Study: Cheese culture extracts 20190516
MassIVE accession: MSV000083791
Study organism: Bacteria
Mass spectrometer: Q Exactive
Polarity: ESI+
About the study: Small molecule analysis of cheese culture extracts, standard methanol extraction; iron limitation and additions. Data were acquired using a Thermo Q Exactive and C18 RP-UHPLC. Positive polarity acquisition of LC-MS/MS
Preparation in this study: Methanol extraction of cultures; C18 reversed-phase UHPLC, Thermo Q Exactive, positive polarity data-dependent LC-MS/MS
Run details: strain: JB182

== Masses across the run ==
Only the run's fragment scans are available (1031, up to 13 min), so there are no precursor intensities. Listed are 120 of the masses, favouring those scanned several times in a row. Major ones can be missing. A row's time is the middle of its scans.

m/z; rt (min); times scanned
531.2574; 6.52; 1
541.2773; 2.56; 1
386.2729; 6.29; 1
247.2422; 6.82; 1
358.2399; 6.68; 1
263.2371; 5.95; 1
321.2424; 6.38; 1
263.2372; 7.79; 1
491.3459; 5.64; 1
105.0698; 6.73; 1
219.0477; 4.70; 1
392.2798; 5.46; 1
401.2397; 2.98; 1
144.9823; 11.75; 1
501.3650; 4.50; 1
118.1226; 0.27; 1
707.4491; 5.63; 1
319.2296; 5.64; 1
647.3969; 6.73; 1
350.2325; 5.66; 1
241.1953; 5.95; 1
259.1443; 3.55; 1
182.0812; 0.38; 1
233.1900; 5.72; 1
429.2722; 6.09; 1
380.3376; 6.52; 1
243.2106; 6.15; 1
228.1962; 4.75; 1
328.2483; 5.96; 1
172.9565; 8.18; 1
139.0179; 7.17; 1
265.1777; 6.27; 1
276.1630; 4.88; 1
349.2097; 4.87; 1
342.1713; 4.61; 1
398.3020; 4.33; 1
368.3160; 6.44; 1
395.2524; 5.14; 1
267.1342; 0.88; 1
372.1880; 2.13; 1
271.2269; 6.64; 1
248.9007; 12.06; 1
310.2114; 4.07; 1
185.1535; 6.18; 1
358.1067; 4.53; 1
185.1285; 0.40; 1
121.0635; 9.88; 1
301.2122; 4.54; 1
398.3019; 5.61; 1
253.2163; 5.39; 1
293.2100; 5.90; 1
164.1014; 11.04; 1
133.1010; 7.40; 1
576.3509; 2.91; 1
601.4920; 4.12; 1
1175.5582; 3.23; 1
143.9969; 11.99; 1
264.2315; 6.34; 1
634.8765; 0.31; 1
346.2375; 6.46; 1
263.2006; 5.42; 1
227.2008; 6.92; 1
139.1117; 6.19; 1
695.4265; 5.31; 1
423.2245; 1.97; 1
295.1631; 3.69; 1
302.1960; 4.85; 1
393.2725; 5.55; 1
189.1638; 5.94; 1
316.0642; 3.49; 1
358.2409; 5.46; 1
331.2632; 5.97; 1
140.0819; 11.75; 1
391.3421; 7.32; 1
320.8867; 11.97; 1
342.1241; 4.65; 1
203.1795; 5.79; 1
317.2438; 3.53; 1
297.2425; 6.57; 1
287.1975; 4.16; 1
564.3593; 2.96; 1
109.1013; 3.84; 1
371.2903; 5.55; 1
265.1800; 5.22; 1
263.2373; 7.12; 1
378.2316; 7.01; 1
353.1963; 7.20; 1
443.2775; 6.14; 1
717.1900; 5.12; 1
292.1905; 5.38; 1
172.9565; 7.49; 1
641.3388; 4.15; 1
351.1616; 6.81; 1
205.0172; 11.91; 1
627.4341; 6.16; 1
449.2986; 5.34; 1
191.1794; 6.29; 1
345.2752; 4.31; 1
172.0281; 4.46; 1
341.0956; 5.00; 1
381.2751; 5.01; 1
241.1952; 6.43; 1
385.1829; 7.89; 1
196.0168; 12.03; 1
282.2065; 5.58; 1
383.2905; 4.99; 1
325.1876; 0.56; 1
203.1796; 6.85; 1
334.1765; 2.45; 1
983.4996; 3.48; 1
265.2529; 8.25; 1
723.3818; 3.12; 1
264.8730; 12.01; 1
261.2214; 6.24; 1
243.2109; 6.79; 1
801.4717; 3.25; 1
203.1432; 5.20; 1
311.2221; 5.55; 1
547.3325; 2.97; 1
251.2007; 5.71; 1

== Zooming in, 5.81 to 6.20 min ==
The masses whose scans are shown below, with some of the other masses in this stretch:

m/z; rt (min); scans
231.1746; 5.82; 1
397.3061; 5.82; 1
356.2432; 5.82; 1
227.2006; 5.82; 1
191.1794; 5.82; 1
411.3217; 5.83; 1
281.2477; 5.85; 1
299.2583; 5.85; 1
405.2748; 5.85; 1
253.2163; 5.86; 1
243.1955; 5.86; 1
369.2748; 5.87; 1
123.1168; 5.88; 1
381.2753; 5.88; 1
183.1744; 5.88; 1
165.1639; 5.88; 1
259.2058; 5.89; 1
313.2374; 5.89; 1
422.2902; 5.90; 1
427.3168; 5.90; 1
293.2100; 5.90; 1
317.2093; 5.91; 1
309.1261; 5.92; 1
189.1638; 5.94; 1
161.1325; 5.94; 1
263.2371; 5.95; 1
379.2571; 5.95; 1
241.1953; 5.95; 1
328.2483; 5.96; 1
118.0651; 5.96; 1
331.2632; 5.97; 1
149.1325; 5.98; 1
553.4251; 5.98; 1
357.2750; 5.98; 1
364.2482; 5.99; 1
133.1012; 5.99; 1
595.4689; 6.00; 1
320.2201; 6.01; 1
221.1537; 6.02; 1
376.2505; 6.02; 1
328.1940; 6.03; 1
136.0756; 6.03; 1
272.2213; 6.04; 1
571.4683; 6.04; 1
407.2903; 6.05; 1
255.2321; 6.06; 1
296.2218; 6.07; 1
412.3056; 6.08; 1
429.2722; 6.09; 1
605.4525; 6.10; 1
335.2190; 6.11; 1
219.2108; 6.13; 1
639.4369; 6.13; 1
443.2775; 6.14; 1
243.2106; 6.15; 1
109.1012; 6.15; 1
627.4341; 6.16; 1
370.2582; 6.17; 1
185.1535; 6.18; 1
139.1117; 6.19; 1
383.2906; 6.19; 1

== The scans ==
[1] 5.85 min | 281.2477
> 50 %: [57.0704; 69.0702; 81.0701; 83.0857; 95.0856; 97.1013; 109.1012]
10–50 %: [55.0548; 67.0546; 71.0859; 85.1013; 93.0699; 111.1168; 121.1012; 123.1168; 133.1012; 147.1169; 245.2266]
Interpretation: Fragments: 97.1013 C7H13+, 95.0856 C7H11+, 83.0857 C6H11+, 81.0701 C6H9+, 69.0702 C5H9+, 57.0704 C4H9+. The ion is C18H33O2+. Likely class: Fatty Acyls.

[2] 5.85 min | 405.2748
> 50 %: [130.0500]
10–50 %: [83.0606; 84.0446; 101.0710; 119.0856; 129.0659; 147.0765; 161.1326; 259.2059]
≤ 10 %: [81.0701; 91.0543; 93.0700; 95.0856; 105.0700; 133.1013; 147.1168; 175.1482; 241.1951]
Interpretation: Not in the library, but it fragments like FA 18:3 amide of glutamine offset by -2.0157 = -H2. That gives C23H36N2O4 ([M+H]+). Reads as two fewer hydrogens (one more ring or double bond). The scaffold is a hypothesis.

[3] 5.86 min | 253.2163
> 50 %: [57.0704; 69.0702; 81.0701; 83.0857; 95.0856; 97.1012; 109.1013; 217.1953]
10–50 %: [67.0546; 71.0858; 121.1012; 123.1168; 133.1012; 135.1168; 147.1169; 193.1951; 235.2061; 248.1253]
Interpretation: Assigned ions: 217.1953 C16H25+, 95.0856 C7H11+, 81.0701 C6H9+. The ion is C16H29O2+. Likely class: Fatty Acyls.

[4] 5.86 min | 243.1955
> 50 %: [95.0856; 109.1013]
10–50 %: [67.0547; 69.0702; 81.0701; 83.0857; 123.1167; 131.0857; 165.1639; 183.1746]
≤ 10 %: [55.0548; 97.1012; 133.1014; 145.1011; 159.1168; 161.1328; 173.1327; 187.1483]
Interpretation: Assigned product ions: 183.1746 C12H23O+, 165.1639 C12H21+, 109.1013 C8H13+, 95.0856 C7H11+, 83.0857 C6H11+, 81.0701 C6H9+. The ion is C14H27O3+.
Chance of each structure for C14H26O3 [M+H]+: [(Z)-12-hydroxydodec-9-enyl] acetate, CC(=O)OCCCCCCCCC=CCCO 15%; none of these 85%

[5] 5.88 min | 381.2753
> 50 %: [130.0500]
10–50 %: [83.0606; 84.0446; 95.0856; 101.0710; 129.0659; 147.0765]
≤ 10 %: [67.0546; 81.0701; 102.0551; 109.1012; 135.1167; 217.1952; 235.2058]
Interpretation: Assigned product ions: 147.0765 C5H11N2O3+, 130.0500 C5H8NO3+, 129.0659 C5H9N2O2+, 84.0446 C4H6NO+. The ion is C21H37N2O4+. Likely class: Carboxylic acids and derivatives.

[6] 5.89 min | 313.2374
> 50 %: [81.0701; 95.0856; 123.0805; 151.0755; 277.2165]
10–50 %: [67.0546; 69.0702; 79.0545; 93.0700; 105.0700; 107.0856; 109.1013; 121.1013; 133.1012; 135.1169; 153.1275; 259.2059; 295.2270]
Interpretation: Fragments: 277.2165 C18H29O2+, 151.0755 C9H11O2+, 135.1169 C10H15+, 123.0805 C8H11O+, 95.0856 C7H11+, 81.0701 C6H9+. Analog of FA 18:2;O; mass difference +15.9949, +O. That gives C18H32O4 ([M+H]+). The scaffold is a hypothesis.

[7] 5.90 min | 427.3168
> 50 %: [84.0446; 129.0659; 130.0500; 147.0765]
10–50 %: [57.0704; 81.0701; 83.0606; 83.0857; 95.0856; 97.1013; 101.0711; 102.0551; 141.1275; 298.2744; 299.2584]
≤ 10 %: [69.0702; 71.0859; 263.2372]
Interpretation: Peaks explained: 147.0765 C5H11N2O3+, 130.0500 C5H8NO3+, 129.0659 C5H9N2O2+. C23H43N2O5+; most likely C23H42N2O5 as [M+H]+. No structure assigned. Likely class: Carboxylic acids and derivatives.

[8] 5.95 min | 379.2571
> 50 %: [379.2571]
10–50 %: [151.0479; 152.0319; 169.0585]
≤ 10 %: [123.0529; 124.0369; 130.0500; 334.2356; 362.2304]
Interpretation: Fragment formulas: 169.0585 C5H10N2NaO3+, 152.0319 C5H7NNaO3+, 151.0479 C5H8N2NaO2+. C19H36N2O4, seen as [M+Na]+. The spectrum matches Gln-C14:0, CCCCCCCCCCCCCC(=O)NC(CCC(N)=O)C(=O)O (MSI level 2). Chain, branch and double-bond positions are not determined.

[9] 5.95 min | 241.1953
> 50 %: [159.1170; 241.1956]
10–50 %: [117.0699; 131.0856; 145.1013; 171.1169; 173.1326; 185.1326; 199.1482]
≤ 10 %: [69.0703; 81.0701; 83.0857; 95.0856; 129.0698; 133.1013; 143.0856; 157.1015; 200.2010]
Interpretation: Assigned ions: 199.1482 C15H19+, 185.1326 C14H17+, 173.1326 C13H17+, 159.1170 C12H15+. The ion is C18H25+.

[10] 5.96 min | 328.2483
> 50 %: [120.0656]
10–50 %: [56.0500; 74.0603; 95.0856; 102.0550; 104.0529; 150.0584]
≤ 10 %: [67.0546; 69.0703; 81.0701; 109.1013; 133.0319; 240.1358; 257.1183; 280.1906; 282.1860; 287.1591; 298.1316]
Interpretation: C18H34NO4+; most likely C18H33NO4 as [M+H]+. No structure assigned. Likely class: Carboxylic acids and derivatives.

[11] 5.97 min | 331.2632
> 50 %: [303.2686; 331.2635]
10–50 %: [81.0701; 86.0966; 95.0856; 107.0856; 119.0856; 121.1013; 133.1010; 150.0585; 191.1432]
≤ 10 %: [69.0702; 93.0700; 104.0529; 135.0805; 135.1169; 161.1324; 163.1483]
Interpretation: Fragment formulas: 303.2686 C21H35O+, 121.1013 C9H13+, 119.0856 C9H11+, 107.0856 C8H11+, 95.0856 C7H11+, 81.0701 C6H9+. Level 4: C22H35O2+.

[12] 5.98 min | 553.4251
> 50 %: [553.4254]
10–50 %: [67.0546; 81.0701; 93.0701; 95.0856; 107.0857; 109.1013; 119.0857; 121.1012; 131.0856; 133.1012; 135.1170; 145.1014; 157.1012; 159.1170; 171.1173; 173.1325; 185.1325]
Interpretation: Fragments: 95.0856 C7H11+, 81.0701 C6H9+. Ion formula probably C36H57O4+.

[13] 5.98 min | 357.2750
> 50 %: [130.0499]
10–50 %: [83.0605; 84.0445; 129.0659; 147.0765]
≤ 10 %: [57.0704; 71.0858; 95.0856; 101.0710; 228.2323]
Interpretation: Appears at about the same time as scan 8, and together they fit one molecule, C19H36N2O4, as [M+Na]+ there and [M+H]+ here. Assigned ions: 130.0499 C5H8NO3+, 129.0659 C5H9N2O2+. Gln-C14:0, C19H36N2O4, [M+H]+, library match (level 2). SMILES CCCCCCCCCCCCCC(=O)NC(CCC(N)=O)C(=O)O Chain isomers are possible.

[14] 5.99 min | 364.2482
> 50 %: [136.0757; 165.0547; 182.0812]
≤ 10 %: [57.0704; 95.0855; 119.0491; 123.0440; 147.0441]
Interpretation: Fragment formulas: 182.0812 C9H12NO3+, 165.0547 C9H9O3+, 147.0441 C9H7O2+, 136.0757 C8H10NO+, 123.0440 C7H7O2+, 119.0491 C8H7O+. [M+H]+, C21H33NO4, CCCCCCCCCCCC(=O)NC(Cc1ccc(O)cc1)C(=O)O, N-Dodecanoyl-L-Tyrosine [level 2] Chain isomers are possible. Compound class: Organic acids and derivatives / Carboxylic acids and derivatives.

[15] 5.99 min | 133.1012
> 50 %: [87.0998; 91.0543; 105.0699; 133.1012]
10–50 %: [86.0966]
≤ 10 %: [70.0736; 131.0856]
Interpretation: Losses from the precursor: C2H4 to 105.0699, C3H6 to 91.0543. Small ions: 131.0856 C10H11+, 105.0699 C8H9+, 91.0543 C7H7+.

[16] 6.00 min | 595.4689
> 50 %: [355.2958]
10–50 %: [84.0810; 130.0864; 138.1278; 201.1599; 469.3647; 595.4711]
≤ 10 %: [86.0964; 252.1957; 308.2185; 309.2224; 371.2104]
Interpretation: Fragments: 469.3647 C26H49N2O5+, 355.2958 C20H39N2O3+, 201.1599 C10H21N2O2+, 138.1278 C9H16N+, 130.0864 C6H12NO2+, 84.0810 C5H10N+. Ion formula probably C34H63N2O6+.

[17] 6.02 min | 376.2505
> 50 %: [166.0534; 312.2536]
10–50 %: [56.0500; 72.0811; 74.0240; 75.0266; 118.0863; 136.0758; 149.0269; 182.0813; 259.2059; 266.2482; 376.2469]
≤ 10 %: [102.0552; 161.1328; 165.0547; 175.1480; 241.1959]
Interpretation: Fragment formulas: 312.2536 C18H34NO3+, 166.0534 C5H12NO3S+. C19H38NO4S+; most likely C19H37NO4S as [M+H]+. No structure assigned. Likely class: Carboxylic acids and derivatives.
Chance of each structure for C19H37NO4S [M+H]+: 4-methylsulfinyl-2-(tetradecanoylamino)butanoic acid, CCCCCCCCCCCCCC(=O)NC(CCS(C)=O)C(=O)O (in silico) 12%; none of these 88%

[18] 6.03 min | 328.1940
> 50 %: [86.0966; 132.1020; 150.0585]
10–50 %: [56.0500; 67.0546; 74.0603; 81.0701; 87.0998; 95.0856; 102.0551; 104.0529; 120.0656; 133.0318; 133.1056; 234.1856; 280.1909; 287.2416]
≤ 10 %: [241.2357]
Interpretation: Assigned ions: 150.0585 C5H12NO2S+, 86.0966 C5H12N+. C17H30NO3S+; most likely C17H29NO3S as [M+H]+. No structure assigned. Likely class: Carboxylic acids and derivatives.

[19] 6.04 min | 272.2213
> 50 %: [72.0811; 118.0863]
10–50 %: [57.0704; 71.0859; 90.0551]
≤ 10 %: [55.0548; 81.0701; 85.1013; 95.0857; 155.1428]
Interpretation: Assigned ions: 118.0863 C5H12NO2+, 90.0551 C3H8NO2+, 72.0811 C4H10N+. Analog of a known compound (CCCCCCCCCCCCCC(=O)NC(CCC)C(=O)O); mass difference -56.0626, -C4H8. That gives C15H29NO3 ([M+H]+). Most simply C4H8 fewer (shorter chain), position undetermined.

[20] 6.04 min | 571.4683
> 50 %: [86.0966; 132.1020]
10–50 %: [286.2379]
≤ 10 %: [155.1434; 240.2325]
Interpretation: Assigned ions: 286.2379 C16H32NO3+, 240.2325 C15H30NO+, 155.1434 C10H19O+, 132.1020 C6H14NO2+, 86.0966 C5H12N+. The ion is C32H63N2O6+. Likely class: Carboxylic acids and derivatives.

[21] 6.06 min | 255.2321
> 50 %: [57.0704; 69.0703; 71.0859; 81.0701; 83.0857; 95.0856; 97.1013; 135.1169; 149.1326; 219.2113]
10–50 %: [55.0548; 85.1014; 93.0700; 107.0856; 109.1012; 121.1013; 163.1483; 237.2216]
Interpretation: Assigned ions: 97.1013 C7H13+, 95.0856 C7H11+, 83.0857 C6H11+, 81.0701 C6H9+, 69.0703 C5H9+, 57.0704 C4H9+. The ion is C16H31O2+. Likely class: Fatty Acyls.

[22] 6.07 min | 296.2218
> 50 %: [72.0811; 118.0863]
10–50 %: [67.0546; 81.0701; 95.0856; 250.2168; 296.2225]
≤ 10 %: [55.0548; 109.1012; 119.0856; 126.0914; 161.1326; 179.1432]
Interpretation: Assigned product ions: 250.2168 C16H28NO+, 118.0863 C5H12NO2+, 95.0856 C7H11+, 72.0811 C4H10N+. The ion is C17H30NO3+. Likely class: Carboxylic acids and derivatives.

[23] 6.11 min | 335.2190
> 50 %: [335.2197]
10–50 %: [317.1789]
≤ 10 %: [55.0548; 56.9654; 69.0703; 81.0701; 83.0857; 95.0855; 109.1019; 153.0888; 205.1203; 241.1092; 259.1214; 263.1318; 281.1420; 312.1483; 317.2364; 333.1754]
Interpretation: Small ions: 95.0855 C7H11+, 83.0857 C6H11+, 81.0701 C6H9+, 69.0703 C5H9+, 55.0548 C4H7+.

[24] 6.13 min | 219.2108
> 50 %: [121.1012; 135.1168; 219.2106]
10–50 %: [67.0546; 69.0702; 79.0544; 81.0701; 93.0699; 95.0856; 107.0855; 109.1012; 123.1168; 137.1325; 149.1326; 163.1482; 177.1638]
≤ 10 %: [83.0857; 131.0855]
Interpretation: Fragments: 135.1168 C10H15+, 121.1012 C9H13+. The ion is C16H27+.

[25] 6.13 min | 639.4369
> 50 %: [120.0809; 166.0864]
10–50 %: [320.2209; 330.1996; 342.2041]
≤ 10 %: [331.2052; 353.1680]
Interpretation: Fragment formulas: 166.0864 C9H12NO2+, 120.0809 C8H10N+. The ion is C38H59N2O6+. Likely class: Carboxylic acids and derivatives.

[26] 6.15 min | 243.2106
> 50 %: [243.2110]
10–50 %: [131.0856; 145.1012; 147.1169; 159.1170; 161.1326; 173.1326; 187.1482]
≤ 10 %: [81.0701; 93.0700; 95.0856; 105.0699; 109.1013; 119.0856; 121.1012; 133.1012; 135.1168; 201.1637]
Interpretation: Assigned ions: 173.1326 C13H17+, 145.1012 C11H13+. The ion is C18H27+.
Chance of each structure for C18H28O [M+H-H2O]+: CCC=CCC=CCC=CC=CC(O)CC=CCC (in silico) 4%; CCC=CCC=CC=CC(O)CC=CCC=CCC (in silico) 3%; CCC=CCC=CCC=CCC=CC=CC(O)CC (in silico) 3%; none of these 90%

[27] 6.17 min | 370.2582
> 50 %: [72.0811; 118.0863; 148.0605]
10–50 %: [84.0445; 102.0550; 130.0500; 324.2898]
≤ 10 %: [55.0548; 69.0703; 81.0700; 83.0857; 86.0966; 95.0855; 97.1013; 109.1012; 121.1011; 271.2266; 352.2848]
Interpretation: Fragment formulas: 148.0605 C5H10NO4+, 130.0500 C5H8NO3+, 118.0863 C5H12NO2+, 102.0550 C4H8NO2+, 84.0445 C4H6NO+, 72.0811 C4H10N+. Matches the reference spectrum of FA 15:1 amide of glutamic acid: C20H35NO5, ion [M+H]+. Class: N-acyl amide.

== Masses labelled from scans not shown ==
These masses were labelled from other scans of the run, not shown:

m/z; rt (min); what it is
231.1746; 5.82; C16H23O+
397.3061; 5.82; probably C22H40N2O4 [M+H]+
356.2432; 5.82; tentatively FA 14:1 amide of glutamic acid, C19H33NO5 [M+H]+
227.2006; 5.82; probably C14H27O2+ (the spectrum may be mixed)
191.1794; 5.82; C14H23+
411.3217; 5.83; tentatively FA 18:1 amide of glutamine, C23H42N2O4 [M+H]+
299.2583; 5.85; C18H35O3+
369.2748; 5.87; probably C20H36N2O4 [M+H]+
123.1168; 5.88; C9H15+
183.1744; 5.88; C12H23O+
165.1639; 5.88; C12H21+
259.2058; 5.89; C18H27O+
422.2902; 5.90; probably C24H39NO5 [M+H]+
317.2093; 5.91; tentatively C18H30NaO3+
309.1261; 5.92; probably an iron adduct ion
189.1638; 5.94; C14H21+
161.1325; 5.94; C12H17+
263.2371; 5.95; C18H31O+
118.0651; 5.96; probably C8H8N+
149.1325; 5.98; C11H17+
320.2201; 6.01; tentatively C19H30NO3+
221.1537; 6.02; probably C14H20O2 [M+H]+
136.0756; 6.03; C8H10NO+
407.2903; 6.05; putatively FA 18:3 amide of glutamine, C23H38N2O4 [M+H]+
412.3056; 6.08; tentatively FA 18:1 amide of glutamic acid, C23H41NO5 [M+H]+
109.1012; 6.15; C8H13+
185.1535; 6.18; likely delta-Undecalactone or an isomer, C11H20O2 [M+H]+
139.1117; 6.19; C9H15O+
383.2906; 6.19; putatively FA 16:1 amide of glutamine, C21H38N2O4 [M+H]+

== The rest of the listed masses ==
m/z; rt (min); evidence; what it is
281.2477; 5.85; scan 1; C18H33O2+
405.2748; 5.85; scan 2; probably C23H36N2O4 [M+H]+
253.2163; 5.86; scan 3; C16H29O2+
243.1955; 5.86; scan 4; C14H27O3+
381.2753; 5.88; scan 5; C21H37N2O4+
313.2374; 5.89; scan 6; probably C18H32O4 [M+H]+
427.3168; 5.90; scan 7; probably C23H42N2O5 [M+H]+
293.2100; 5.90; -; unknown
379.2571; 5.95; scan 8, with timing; probably [M+Na]+ of the molecule that gives 357.2750 (putatively Gln-C14:0 or an isomer)
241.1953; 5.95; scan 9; C18H25+
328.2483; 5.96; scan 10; probably C18H33NO4 [M+H]+
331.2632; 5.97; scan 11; C22H35O2+
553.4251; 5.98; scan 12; tentatively C36H57O4+
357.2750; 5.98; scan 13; putatively Gln-C14:0 or an isomer, C19H36N2O4 [M+H]+
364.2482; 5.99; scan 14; putatively N-Dodecanoyl-L-Tyrosine or an isomer, C21H33NO4 [M+H]+
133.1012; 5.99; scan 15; unknown
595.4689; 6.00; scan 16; tentatively C34H63N2O6+
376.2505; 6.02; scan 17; probably C19H37NO4S [M+H]+
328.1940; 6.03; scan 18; probably C17H29NO3S [M+H]+
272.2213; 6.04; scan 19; probably C15H29NO3 [M+H]+
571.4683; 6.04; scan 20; C32H63N2O6+
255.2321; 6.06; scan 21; C16H31O2+
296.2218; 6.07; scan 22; C17H30NO3+
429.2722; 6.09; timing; probably [M+Na]+ of the molecule that gives 407.2903 (putatively FA 18:3 amide of glutamine)
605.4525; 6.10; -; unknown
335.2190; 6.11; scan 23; unknown
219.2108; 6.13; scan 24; C16H27+
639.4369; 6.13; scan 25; C38H59N2O6+
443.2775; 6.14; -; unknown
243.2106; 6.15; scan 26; C18H27+
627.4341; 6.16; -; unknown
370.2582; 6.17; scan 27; putatively FA 15:1 amide of glutamic acid, C20H35NO5 [M+H]+

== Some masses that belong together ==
- At 5.98 min, 2 masses probably come from one molecule, putatively Gln-C14:0 or an isomer (C19H36N2O4): 357.2750 [M+H]+ and 379.2571 [M+Na]+.
- At 6.05 min, 2 masses probably come from one molecule, putatively FA 18:3 amide of glutamine (C23H38N2O4): 407.2903 [M+H]+ and 429.2722 [M+Na]+.